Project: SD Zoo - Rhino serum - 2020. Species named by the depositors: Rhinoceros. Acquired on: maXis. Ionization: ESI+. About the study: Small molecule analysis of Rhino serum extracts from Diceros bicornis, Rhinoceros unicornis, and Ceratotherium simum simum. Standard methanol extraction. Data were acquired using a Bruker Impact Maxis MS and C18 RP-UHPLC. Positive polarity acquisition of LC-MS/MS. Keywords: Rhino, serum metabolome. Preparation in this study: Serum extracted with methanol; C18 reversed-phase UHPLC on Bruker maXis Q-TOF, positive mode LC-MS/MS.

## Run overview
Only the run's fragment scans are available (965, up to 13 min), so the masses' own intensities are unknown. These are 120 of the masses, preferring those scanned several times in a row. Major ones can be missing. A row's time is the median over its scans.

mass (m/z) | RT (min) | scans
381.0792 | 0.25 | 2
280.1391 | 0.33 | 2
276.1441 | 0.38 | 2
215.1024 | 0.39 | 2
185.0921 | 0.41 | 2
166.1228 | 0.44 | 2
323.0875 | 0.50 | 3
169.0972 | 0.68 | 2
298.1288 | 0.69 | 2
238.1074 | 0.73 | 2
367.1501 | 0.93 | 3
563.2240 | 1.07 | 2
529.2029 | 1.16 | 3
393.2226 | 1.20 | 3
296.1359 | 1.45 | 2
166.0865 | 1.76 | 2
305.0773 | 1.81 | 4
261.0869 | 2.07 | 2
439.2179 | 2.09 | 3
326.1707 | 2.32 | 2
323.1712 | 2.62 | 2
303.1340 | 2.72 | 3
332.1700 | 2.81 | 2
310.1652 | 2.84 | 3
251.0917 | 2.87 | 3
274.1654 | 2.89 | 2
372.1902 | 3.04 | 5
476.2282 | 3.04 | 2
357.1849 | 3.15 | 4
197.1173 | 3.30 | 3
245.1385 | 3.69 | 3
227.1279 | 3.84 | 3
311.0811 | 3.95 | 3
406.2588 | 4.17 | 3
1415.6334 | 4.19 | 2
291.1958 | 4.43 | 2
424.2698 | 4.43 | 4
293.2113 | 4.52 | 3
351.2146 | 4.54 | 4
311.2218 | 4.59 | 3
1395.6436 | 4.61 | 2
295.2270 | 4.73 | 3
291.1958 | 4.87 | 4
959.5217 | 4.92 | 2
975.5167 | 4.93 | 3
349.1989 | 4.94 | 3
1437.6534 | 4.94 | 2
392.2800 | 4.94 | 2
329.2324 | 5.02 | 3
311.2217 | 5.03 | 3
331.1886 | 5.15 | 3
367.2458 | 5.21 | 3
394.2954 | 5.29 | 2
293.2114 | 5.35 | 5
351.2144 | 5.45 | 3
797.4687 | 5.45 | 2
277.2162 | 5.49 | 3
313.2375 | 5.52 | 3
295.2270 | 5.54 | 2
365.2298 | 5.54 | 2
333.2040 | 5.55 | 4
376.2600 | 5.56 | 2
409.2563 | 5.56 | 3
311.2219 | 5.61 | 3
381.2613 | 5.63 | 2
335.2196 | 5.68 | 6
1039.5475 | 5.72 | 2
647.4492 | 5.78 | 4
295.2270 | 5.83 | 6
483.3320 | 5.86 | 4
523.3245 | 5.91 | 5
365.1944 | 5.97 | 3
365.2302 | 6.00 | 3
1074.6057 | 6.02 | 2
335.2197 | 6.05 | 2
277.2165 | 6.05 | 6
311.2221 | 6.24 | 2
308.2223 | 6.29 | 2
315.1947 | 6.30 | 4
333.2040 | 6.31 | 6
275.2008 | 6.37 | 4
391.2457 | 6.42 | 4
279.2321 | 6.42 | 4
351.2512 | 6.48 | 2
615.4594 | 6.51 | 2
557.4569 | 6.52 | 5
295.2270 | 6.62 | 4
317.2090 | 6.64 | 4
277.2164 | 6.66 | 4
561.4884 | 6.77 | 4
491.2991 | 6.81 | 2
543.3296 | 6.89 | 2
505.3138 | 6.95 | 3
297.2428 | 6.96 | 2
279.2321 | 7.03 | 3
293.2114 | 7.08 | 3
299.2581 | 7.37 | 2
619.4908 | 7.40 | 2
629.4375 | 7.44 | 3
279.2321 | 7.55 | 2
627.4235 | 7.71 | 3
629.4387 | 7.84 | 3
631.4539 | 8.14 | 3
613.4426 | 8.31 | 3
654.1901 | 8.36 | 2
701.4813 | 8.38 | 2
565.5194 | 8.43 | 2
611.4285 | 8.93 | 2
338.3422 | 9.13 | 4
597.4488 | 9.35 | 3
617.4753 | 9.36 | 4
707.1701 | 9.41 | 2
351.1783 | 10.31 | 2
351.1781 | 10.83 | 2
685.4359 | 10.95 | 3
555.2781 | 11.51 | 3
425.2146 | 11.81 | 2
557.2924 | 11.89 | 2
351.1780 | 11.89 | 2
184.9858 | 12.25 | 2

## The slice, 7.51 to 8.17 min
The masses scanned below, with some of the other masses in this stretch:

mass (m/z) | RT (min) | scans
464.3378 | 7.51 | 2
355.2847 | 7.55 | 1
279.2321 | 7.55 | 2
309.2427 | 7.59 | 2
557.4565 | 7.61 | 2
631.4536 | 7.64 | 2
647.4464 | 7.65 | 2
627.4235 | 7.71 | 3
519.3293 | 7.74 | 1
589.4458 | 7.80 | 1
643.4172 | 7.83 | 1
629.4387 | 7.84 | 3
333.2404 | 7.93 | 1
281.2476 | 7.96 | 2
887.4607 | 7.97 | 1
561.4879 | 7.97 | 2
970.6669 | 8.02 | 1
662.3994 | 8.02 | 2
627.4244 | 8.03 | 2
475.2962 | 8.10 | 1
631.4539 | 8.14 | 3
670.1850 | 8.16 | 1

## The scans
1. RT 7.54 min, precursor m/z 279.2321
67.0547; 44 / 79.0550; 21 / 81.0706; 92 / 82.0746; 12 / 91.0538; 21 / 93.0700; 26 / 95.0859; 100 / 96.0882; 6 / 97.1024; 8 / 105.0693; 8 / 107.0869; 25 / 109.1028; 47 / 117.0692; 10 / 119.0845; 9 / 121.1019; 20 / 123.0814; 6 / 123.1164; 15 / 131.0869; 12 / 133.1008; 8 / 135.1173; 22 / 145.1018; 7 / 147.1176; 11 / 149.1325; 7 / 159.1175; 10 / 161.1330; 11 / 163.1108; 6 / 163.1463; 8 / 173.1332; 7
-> Ion formula C18H31O2+; adduct and structure open. Confidence 1.00. Likely class: Fatty Acyls.
Peak formulas, by exact mass:
- 161.1330 = C12H17+ loss of C6H14O2
- 149.1325 = C11H17+ loss of C7H14O2
- 147.1176 = C11H15+ loss of C7H16O2
- 145.1018 = C11H13+
- 135.1173 = C10H15+ loss of C8H16O2
- 133.1008 = C10H13+ loss of C8H18O2
- 123.1164 = C9H15+ loss of C9H16O2
- 123.0814 = C8H11O+ loss of C10H20O
- 121.1019 = C9H13+ loss of C9H18O2
- 117.0692 = C9H9+
- 105.0693 = C8H9+ loss of C10H22O2
- 97.1024 = C7H13+ loss of C11H18O2
- 95.0859 = C7H11+ loss of C11H20O2
- 93.0700 = C7H9+ loss of C11H22O2
- 91.0538 = C7H7+ loss of C11H24O2
- 81.0706 = C6H9+ loss of C12H22O2
- 79.0550 = C6H7+
- 67.0547 = C5H7+

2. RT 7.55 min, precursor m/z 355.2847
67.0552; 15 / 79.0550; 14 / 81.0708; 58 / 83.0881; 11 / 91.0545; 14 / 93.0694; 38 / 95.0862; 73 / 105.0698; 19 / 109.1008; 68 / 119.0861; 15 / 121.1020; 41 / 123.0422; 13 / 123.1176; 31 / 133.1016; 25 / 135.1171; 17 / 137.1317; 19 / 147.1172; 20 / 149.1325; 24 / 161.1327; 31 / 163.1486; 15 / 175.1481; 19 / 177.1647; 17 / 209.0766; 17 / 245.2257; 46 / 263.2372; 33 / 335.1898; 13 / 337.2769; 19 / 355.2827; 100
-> Fragments with one fitting formula: 163.1486 C12H19+, 149.1325 C11H17+, 147.1172 C11H15+, 135.1171 C10H15+, 133.1016 C10H13+, 123.1176 C9H15+, 119.0861 C9H11+, 105.0698 C8H9+, 95.0862 C7H11+, 91.0545 C7H7+.

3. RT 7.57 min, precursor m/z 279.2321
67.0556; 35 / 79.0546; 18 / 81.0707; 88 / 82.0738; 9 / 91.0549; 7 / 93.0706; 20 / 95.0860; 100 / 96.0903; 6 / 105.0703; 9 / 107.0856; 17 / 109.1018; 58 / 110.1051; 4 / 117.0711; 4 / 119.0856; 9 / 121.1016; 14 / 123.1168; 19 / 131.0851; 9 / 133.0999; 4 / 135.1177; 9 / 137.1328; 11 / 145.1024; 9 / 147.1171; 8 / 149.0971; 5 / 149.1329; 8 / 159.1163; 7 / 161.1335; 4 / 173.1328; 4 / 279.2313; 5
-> Ion formula C18H31O2+; adduct and structure open. Confidence 1.00.
Peak formulas, by exact mass:
- 279.2313 = precursor
- 149.1329 = C11H17+ loss of C7H14O2
- 149.0971 = C10H13O+ loss of C8H18O
- 147.1171 = C11H15+ loss of C7H16O2
- 145.1024 = C11H13+
- 137.1328 = C10H17+ loss of C8H14O2
- 135.1177 = C10H15+ loss of C8H16O2
- 131.0851 = C10H11+
- 123.1168 = C9H15+ loss of C9H16O2
- 121.1016 = C9H13+ loss of C9H18O2
- 119.0856 = C9H11+ loss of C9H20O2
- 109.1018 = C8H13+ loss of C10H18O2
- 107.0856 = C8H11+ loss of C10H20O2
- 105.0703 = C8H9+ loss of C10H22O2
- 95.0860 = C7H11+ loss of C11H20O2
- 93.0706 = C7H9+ loss of C11H22O2
- 91.0549 = C7H7+ loss of C11H24O2
- 81.0707 = C6H9+ loss of C12H22O2
- 79.0546 = C6H7+

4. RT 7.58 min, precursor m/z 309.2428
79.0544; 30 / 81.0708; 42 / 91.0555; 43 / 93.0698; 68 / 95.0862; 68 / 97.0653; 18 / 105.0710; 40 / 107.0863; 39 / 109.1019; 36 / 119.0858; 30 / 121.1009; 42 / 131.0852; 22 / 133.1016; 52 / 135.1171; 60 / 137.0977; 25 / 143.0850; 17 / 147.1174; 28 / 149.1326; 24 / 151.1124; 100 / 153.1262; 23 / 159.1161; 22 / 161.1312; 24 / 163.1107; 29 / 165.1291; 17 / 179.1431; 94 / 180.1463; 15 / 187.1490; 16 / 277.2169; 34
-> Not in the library, but it fragments like FA 18:3;O offset by +14.0157 = +CH2. Formula C19H32O3, [M+H]+. The scaffold is a hypothesis.
Peak formulas, by exact mass:
- 277.2169 = C18H29O2+ loss of CH4O
- 179.1431 = C12H19O+ loss of C7H14O2
- 151.1124 = C10H15O+ loss of C9H18O2
- 149.1326 = C11H17+ loss of C8H16O3
- 147.1174 = C11H15+ loss of C8H18O3
- 135.1171 = C10H15+ loss of C9H18O3
- 133.1016 = C10H13+ loss of C9H20O3
- 131.0852 = C10H11+
- 121.1009 = C9H13+ loss of C10H20O3
- 119.0858 = C9H11+ loss of C10H22O3
- 109.1019 = C8H13+
- 107.0863 = C8H11+
- 105.0710 = C8H9+
- 97.0653 = C6H9O+
- 95.0862 = C7H11+
- 93.0698 = C7H9+
- 81.0708 = C6H9+
- 79.0544 = C6H7+

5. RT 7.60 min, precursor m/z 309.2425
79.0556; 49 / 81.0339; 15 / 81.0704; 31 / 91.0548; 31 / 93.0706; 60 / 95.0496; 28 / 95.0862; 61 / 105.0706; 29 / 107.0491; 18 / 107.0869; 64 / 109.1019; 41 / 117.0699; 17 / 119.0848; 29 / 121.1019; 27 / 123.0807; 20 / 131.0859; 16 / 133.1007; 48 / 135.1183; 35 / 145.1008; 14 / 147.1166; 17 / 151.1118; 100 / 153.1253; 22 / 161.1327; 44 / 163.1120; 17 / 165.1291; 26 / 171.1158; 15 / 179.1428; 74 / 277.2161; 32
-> Ion formula C19H33O3+; adduct and structure open. Confidence 1.00.
Peak formulas, by exact mass:
- 277.2161 = C18H29O2+ loss of CH4O
- 179.1428 = C12H19O+ loss of C7H14O2
- 163.1120 = C11H15O+ loss of C8H18O2
- 161.1327 = C12H17+ loss of C7H16O3
- 151.1118 = C10H15O+ loss of C9H18O2
- 147.1166 = C11H15+ loss of C8H18O3
- 145.1008 = C11H13+
- 133.1007 = C10H13+ loss of C9H20O3
- 131.0859 = C10H11+
- 123.0807 = C8H11O+ loss of C11H22O2
- 121.1019 = C9H13+ loss of C10H20O3
- 117.0699 = C9H9+
- 109.1019 = C8H13+
- 107.0491 = C7H7O+
- 105.0706 = C8H9+
- 95.0862 = C7H11+
- 95.0496 = C6H7O+
- 93.0706 = C7H9+
- 91.0548 = C7H7+
- 81.0704 = C6H9+
- 81.0339 = C5H5O+

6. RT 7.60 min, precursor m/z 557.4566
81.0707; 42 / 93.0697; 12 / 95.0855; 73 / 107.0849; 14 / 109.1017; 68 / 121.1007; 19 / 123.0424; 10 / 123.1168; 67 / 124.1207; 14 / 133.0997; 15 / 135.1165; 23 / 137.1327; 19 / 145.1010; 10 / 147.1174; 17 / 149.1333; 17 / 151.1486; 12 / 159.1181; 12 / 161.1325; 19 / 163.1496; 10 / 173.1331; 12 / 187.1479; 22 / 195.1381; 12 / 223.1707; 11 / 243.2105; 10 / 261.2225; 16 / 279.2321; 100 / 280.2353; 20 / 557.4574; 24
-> Ion formula C36H61O4+; adduct and structure open. Confidence 1.00.
Peak formulas, by exact mass:
- 557.4574 = precursor
- 279.2321 = C18H31O2+
- 261.2225 = C18H29O+
- 243.2105 = C18H27+
- 223.1707 = C14H23O2+
- 195.1381 = C12H19O2+
- 187.1479 = C14H19+
- 173.1331 = C13H17+
- 161.1325 = C12H17+
- 159.1181 = C12H15+
- 151.1486 = C11H19+
- 149.1333 = C11H17+
- 147.1174 = C11H15+
- 145.1010 = C11H13+
- 137.1327 = C10H17+
- 135.1165 = C10H15+
- 123.1168 = C9H15+
- 121.1007 = C9H13+
- 109.1017 = C8H13+
- 107.0849 = C8H11+
- 95.0855 = C7H11+
- 93.0697 = C7H9+
- 81.0707 = C6H9+

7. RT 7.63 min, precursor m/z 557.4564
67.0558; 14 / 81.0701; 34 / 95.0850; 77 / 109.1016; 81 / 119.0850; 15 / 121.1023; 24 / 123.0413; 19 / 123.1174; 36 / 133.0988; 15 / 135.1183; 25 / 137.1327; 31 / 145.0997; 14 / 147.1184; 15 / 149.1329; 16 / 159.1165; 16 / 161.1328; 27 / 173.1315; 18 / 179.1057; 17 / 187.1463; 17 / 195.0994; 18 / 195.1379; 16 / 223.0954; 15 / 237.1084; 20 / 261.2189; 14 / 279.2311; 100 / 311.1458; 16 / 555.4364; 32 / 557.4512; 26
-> Tentative composition C36H61O4+.

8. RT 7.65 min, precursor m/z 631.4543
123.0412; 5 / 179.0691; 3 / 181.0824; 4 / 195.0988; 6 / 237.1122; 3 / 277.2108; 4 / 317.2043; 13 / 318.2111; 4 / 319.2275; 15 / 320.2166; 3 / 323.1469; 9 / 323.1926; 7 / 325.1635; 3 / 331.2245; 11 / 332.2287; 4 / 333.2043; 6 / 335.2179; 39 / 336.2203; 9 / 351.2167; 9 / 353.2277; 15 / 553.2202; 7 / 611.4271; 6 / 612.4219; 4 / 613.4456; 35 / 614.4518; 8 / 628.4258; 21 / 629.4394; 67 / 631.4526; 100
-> Tentative composition C36H64NaO7+. This spectrum alone may not be enough to confirm it.

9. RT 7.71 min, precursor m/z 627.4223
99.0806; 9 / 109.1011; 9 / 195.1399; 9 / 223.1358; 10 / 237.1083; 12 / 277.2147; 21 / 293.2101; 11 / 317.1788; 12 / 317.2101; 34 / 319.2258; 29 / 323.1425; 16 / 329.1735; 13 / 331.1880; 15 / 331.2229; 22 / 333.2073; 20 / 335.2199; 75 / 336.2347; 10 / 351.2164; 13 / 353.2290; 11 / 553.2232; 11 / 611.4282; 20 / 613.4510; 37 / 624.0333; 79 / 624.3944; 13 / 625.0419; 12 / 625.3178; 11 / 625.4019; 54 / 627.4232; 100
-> Fragments with one fitting formula: 109.1011 C8H13+, 99.0806 C6H11O+.

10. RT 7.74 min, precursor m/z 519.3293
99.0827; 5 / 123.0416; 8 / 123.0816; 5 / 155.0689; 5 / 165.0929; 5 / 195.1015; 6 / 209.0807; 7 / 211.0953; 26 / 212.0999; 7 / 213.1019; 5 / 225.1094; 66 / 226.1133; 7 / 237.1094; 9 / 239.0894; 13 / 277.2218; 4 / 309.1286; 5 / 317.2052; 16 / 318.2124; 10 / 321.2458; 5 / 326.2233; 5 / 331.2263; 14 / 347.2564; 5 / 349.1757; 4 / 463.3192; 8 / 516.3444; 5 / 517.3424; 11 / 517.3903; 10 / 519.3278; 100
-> Tentative composition C28H48NaO7+. Confidence 0.52.
Peak formulas, by exact mass:
- 519.3278 = precursor
- 347.2564 = C20H36NaO3+ loss of C8H12O4
- 239.0894 = C10H16NaO5+
- 237.1094 = C11H18NaO4+
- 225.1094 = C10H18NaO4+
- 211.0953 = C9H16NaO4+
- 209.0807 = C11H13O4+
- 195.1015 = C11H15O3+
- 155.0689 = C6H12NaO3+
- 123.0816 = C8H11O+
- 123.0416 = C5H8NaO2+

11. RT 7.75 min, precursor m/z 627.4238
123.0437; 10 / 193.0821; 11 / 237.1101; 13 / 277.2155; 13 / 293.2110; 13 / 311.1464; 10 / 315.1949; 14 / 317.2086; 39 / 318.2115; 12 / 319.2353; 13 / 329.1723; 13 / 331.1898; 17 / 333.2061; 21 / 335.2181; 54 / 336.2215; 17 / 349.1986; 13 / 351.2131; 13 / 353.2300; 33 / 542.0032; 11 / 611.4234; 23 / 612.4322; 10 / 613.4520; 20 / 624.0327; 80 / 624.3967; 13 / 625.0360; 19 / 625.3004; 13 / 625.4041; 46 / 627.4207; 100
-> Unknown.

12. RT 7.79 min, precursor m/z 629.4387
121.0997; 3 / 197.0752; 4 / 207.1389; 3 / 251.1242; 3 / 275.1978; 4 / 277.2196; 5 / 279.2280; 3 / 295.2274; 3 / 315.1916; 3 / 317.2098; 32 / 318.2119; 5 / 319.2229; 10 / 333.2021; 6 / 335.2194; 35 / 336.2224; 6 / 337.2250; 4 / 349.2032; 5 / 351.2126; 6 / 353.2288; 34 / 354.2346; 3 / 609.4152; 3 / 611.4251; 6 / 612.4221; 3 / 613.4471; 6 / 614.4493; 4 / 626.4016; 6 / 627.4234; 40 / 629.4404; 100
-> Tentative composition C36H62NaO7+. This spectrum alone may not be enough to confirm it.

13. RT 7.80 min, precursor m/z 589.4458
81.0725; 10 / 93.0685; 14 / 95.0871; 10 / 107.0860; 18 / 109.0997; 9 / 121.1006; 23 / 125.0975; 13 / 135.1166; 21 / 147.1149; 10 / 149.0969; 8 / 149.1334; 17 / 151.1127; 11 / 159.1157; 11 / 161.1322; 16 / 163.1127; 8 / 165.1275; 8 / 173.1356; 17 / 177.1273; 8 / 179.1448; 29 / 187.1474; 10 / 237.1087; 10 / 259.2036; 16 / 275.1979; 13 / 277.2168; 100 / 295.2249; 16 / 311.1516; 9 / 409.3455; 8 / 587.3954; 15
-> Fragments with one fitting formula: 165.1275 C11H17O+, 149.0969 C10H13O+, 107.0860 C8H11+.

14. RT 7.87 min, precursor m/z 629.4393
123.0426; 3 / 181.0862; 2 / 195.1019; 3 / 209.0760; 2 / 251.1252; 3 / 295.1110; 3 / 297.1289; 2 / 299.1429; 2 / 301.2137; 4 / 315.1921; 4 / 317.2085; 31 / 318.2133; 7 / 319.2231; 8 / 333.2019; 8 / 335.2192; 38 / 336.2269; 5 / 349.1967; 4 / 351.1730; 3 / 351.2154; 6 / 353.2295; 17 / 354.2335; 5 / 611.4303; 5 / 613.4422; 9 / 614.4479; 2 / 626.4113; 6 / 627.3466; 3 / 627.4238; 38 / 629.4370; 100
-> Tentative composition C36H62NaO7+. This spectrum alone may not be enough to confirm it.

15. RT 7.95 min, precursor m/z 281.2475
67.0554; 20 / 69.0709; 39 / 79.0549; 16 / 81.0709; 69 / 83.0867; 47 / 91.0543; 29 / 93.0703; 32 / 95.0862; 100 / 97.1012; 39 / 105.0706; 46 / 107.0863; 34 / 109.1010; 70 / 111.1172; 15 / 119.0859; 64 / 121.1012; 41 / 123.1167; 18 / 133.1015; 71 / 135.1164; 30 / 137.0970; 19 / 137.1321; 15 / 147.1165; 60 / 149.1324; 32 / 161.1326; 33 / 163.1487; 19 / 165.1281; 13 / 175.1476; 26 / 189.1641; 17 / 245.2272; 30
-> Ion formula C18H33O2+; adduct and structure open. Confidence 1.00.
Peak formulas, by exact mass:
- 245.2272 = C18H29+ loss of 2 H2O
- 165.1281 = C11H17O+ loss of C7H16O
- 163.1487 = C12H19+ loss of C6H14O2
- 149.1324 = C11H17+ loss of C7H16O2
- 147.1165 = C11H15+
- 137.1321 = C10H17+ loss of C8H16O2
- 137.0970 = C9H13O+ loss of C9H20O
- 135.1164 = C10H15+ loss of C8H18O2
- 133.1015 = C10H13+
- 123.1167 = C9H15+ loss of C9H18O2
- 121.1012 = C9H13+ loss of C9H20O2
- 119.0859 = C9H11+
- 111.1172 = C8H15+ loss of C10H18O2
- 109.1010 = C8H13+ loss of C10H20O2
- 107.0863 = C8H11+ loss of C10H22O2
- 105.0706 = C8H9+
- 97.1012 = C7H13+ loss of C11H20O2
- 95.0862 = C7H11+ loss of C11H22O2
- 93.0703 = C7H9+ loss of C11H24O2
- 91.0543 = C7H7+
- 83.0867 = C6H11+ loss of C12H22O2
- 81.0709 = C6H9+
- 79.0549 = C6H7+
- 69.0709 = C5H9+
- 67.0554 = C5H7+

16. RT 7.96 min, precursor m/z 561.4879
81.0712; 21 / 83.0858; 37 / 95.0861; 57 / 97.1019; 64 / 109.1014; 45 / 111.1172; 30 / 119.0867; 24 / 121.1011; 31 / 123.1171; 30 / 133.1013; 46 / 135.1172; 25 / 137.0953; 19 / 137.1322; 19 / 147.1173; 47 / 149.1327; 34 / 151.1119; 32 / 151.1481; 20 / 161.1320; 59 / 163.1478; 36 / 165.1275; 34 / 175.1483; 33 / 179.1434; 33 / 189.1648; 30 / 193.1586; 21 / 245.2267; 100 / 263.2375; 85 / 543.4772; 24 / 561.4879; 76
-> Ion formula C36H65O4+; adduct and structure open. Confidence 1.00.
Peak formulas, by exact mass:
- 561.4879 = precursor
- 543.4772 = C36H63O3+ loss of H2O
- 263.2375 = C18H31O+
- 245.2267 = C18H29+
- 193.1586 = C13H21O+
- 189.1648 = C14H21+
- 179.1434 = C12H19O+
- 175.1483 = C13H19+
- 165.1275 = C11H17O+
- 163.1478 = C12H19+
- 161.1320 = C12H17+
- 151.1481 = C11H19+
- 151.1119 = C10H15O+
- 149.1327 = C11H17+
- 147.1173 = C11H15+
- 137.1322 = C10H17+
- 135.1172 = C10H15+
- 133.1013 = C10H13+
- 123.1171 = C9H15+
- 121.1011 = C9H13+
- 119.0867 = C9H11+
- 111.1172 = C8H15+
- 109.1014 = C8H13+
- 97.1019 = C7H13+
- 95.0861 = C7H11+
- 83.0858 = C6H11+

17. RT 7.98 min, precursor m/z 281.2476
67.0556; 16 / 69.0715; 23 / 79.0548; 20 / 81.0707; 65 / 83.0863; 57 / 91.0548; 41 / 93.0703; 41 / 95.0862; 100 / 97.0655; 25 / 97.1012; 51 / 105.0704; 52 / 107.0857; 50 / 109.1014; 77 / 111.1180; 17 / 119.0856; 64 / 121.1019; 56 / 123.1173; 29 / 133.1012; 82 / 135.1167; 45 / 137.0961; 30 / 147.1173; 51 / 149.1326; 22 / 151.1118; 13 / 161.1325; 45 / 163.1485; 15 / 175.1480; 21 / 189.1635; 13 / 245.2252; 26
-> Ion formula C18H33O2+; adduct and structure open. Confidence 1.00.
Peak formulas, by exact mass:
- 163.1485 = C12H19+ loss of C6H14O2
- 151.1118 = C10H15O+ loss of C8H18O
- 149.1326 = C11H17+ loss of C7H16O2
- 147.1173 = C11H15+
- 137.0961 = C9H13O+ loss of C9H20O
- 135.1167 = C10H15+ loss of C8H18O2
- 133.1012 = C10H13+
- 123.1173 = C9H15+ loss of C9H18O2
- 121.1019 = C9H13+ loss of C9H20O2
- 119.0856 = C9H11+
- 111.1180 = C8H15+ loss of C10H18O2
- 109.1014 = C8H13+ loss of C10H20O2
- 107.0857 = C8H11+ loss of C10H22O2
- 105.0704 = C8H9+
- 97.1012 = C7H13+ loss of C11H20O2
- 97.0655 = C6H9O+ loss of C12H24O
- 95.0862 = C7H11+ loss of C11H22O2
- 93.0703 = C7H9+ loss of C11H24O2
- 91.0548 = C7H7+
- 83.0863 = C6H11+ loss of C12H22O2
- 81.0707 = C6H9+
- 79.0548 = C6H7+

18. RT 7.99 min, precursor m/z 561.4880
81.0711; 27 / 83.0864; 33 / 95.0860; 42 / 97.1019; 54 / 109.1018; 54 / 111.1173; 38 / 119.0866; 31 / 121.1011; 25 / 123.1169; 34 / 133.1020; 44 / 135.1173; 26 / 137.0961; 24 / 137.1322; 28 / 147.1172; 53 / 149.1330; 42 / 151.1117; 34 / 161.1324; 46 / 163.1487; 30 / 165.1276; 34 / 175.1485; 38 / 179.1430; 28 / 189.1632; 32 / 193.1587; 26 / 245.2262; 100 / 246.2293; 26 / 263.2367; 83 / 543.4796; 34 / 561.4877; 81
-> Ion formula C36H65O4+; adduct and structure open. Confidence 1.00.
Peak formulas, by exact mass:
- 561.4877 = precursor
- 543.4796 = C36H63O3+ loss of H2O
- 263.2367 = C18H31O+
- 245.2262 = C18H29+
- 193.1587 = C13H21O+
- 179.1430 = C12H19O+
- 175.1485 = C13H19+
- 165.1276 = C11H17O+
- 163.1487 = C12H19+
- 161.1324 = C12H17+
- 151.1117 = C10H15O+
- 149.1330 = C11H17+
- 147.1172 = C11H15+
- 137.1322 = C10H17+
- 137.0961 = C9H13O+
- 135.1173 = C10H15+
- 133.1020 = C10H13+
- 123.1169 = C9H15+
- 121.1011 = C9H13+
- 119.0866 = C9H11+
- 111.1173 = C8H15+
- 109.1018 = C8H13+
- 97.1019 = C7H13+
- 95.0860 = C7H11+
- 83.0864 = C6H11+
- 81.0711 = C6H9+

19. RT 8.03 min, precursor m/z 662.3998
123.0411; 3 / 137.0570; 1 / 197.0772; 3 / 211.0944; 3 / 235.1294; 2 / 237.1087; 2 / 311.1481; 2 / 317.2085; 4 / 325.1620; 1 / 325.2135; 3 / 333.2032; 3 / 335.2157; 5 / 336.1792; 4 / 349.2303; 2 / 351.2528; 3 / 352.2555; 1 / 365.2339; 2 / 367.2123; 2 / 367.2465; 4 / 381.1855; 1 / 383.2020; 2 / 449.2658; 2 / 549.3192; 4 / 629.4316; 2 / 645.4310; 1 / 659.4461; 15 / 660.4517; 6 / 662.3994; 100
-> Tentative composition C33H57N3NaO9+. This scan alone may not settle the call. Confidence 0.82.
Peak formulas, by exact mass:
- 662.3994 = precursor
- 449.2658 = C24H37N2O6+
- 381.1855 = C13H30N2NaO9+
- 367.2465 = C19H36NaO5+
- 367.2123 = C20H31O6+
- 365.2339 = C21H33O5+
- 351.2528 = C19H33N3O3+•
- 336.1792 = C16H27NNaO5+
- 333.2032 = C15H29N2O6+
- 325.2135 = C17H29N2O4+
- 317.2085 = C15H29N2O5+
- 237.1087 = C8H17N2O6+
- 235.1294 = C9H19N2O5+
- 211.0944 = C9H16NaO4+
- 197.0772 = C5H13N2O6+

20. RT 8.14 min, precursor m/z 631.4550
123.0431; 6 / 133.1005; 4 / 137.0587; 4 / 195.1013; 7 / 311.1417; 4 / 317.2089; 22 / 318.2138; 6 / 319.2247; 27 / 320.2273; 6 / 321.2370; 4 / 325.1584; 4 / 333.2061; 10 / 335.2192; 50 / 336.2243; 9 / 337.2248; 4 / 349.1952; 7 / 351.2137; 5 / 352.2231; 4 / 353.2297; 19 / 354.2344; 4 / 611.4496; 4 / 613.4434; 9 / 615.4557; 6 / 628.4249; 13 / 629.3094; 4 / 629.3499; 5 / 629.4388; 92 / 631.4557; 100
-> Tentative composition C36H64NaO7+. This spectrum alone may not be enough to confirm it. Confidence 0.59.
Peak formulas, by exact mass:
- 631.4557 = precursor
- 353.2297 = C18H34NaO5+
- 335.2192 = C18H32NaO4+
- 333.2061 = C20H29O4+
- 319.2247 = C18H32NaO3+
- 317.2089 = C18H30NaO3+
- 195.1013 = C11H15O3+

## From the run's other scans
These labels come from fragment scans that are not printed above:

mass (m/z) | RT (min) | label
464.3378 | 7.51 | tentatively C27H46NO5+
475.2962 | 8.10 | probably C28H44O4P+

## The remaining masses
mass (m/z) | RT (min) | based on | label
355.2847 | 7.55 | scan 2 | unknown
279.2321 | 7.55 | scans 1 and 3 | C18H31O2+
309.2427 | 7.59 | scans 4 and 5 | probably C19H32O3 [M+H]+
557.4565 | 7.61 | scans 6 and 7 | C36H61O4+
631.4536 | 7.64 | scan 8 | tentatively C36H64NaO7+
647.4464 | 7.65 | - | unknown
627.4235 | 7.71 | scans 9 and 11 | unknown
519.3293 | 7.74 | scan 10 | tentatively C28H48NaO7+
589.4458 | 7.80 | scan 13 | unknown
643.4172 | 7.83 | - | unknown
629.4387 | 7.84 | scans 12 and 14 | tentatively C36H62NaO7+
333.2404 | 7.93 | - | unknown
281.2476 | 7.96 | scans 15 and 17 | C18H33O2+
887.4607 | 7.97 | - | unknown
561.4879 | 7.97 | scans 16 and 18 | C36H65O4+
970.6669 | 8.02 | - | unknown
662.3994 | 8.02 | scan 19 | tentatively C33H57N3NaO9+
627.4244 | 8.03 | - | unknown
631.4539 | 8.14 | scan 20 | tentatively C36H64NaO7+
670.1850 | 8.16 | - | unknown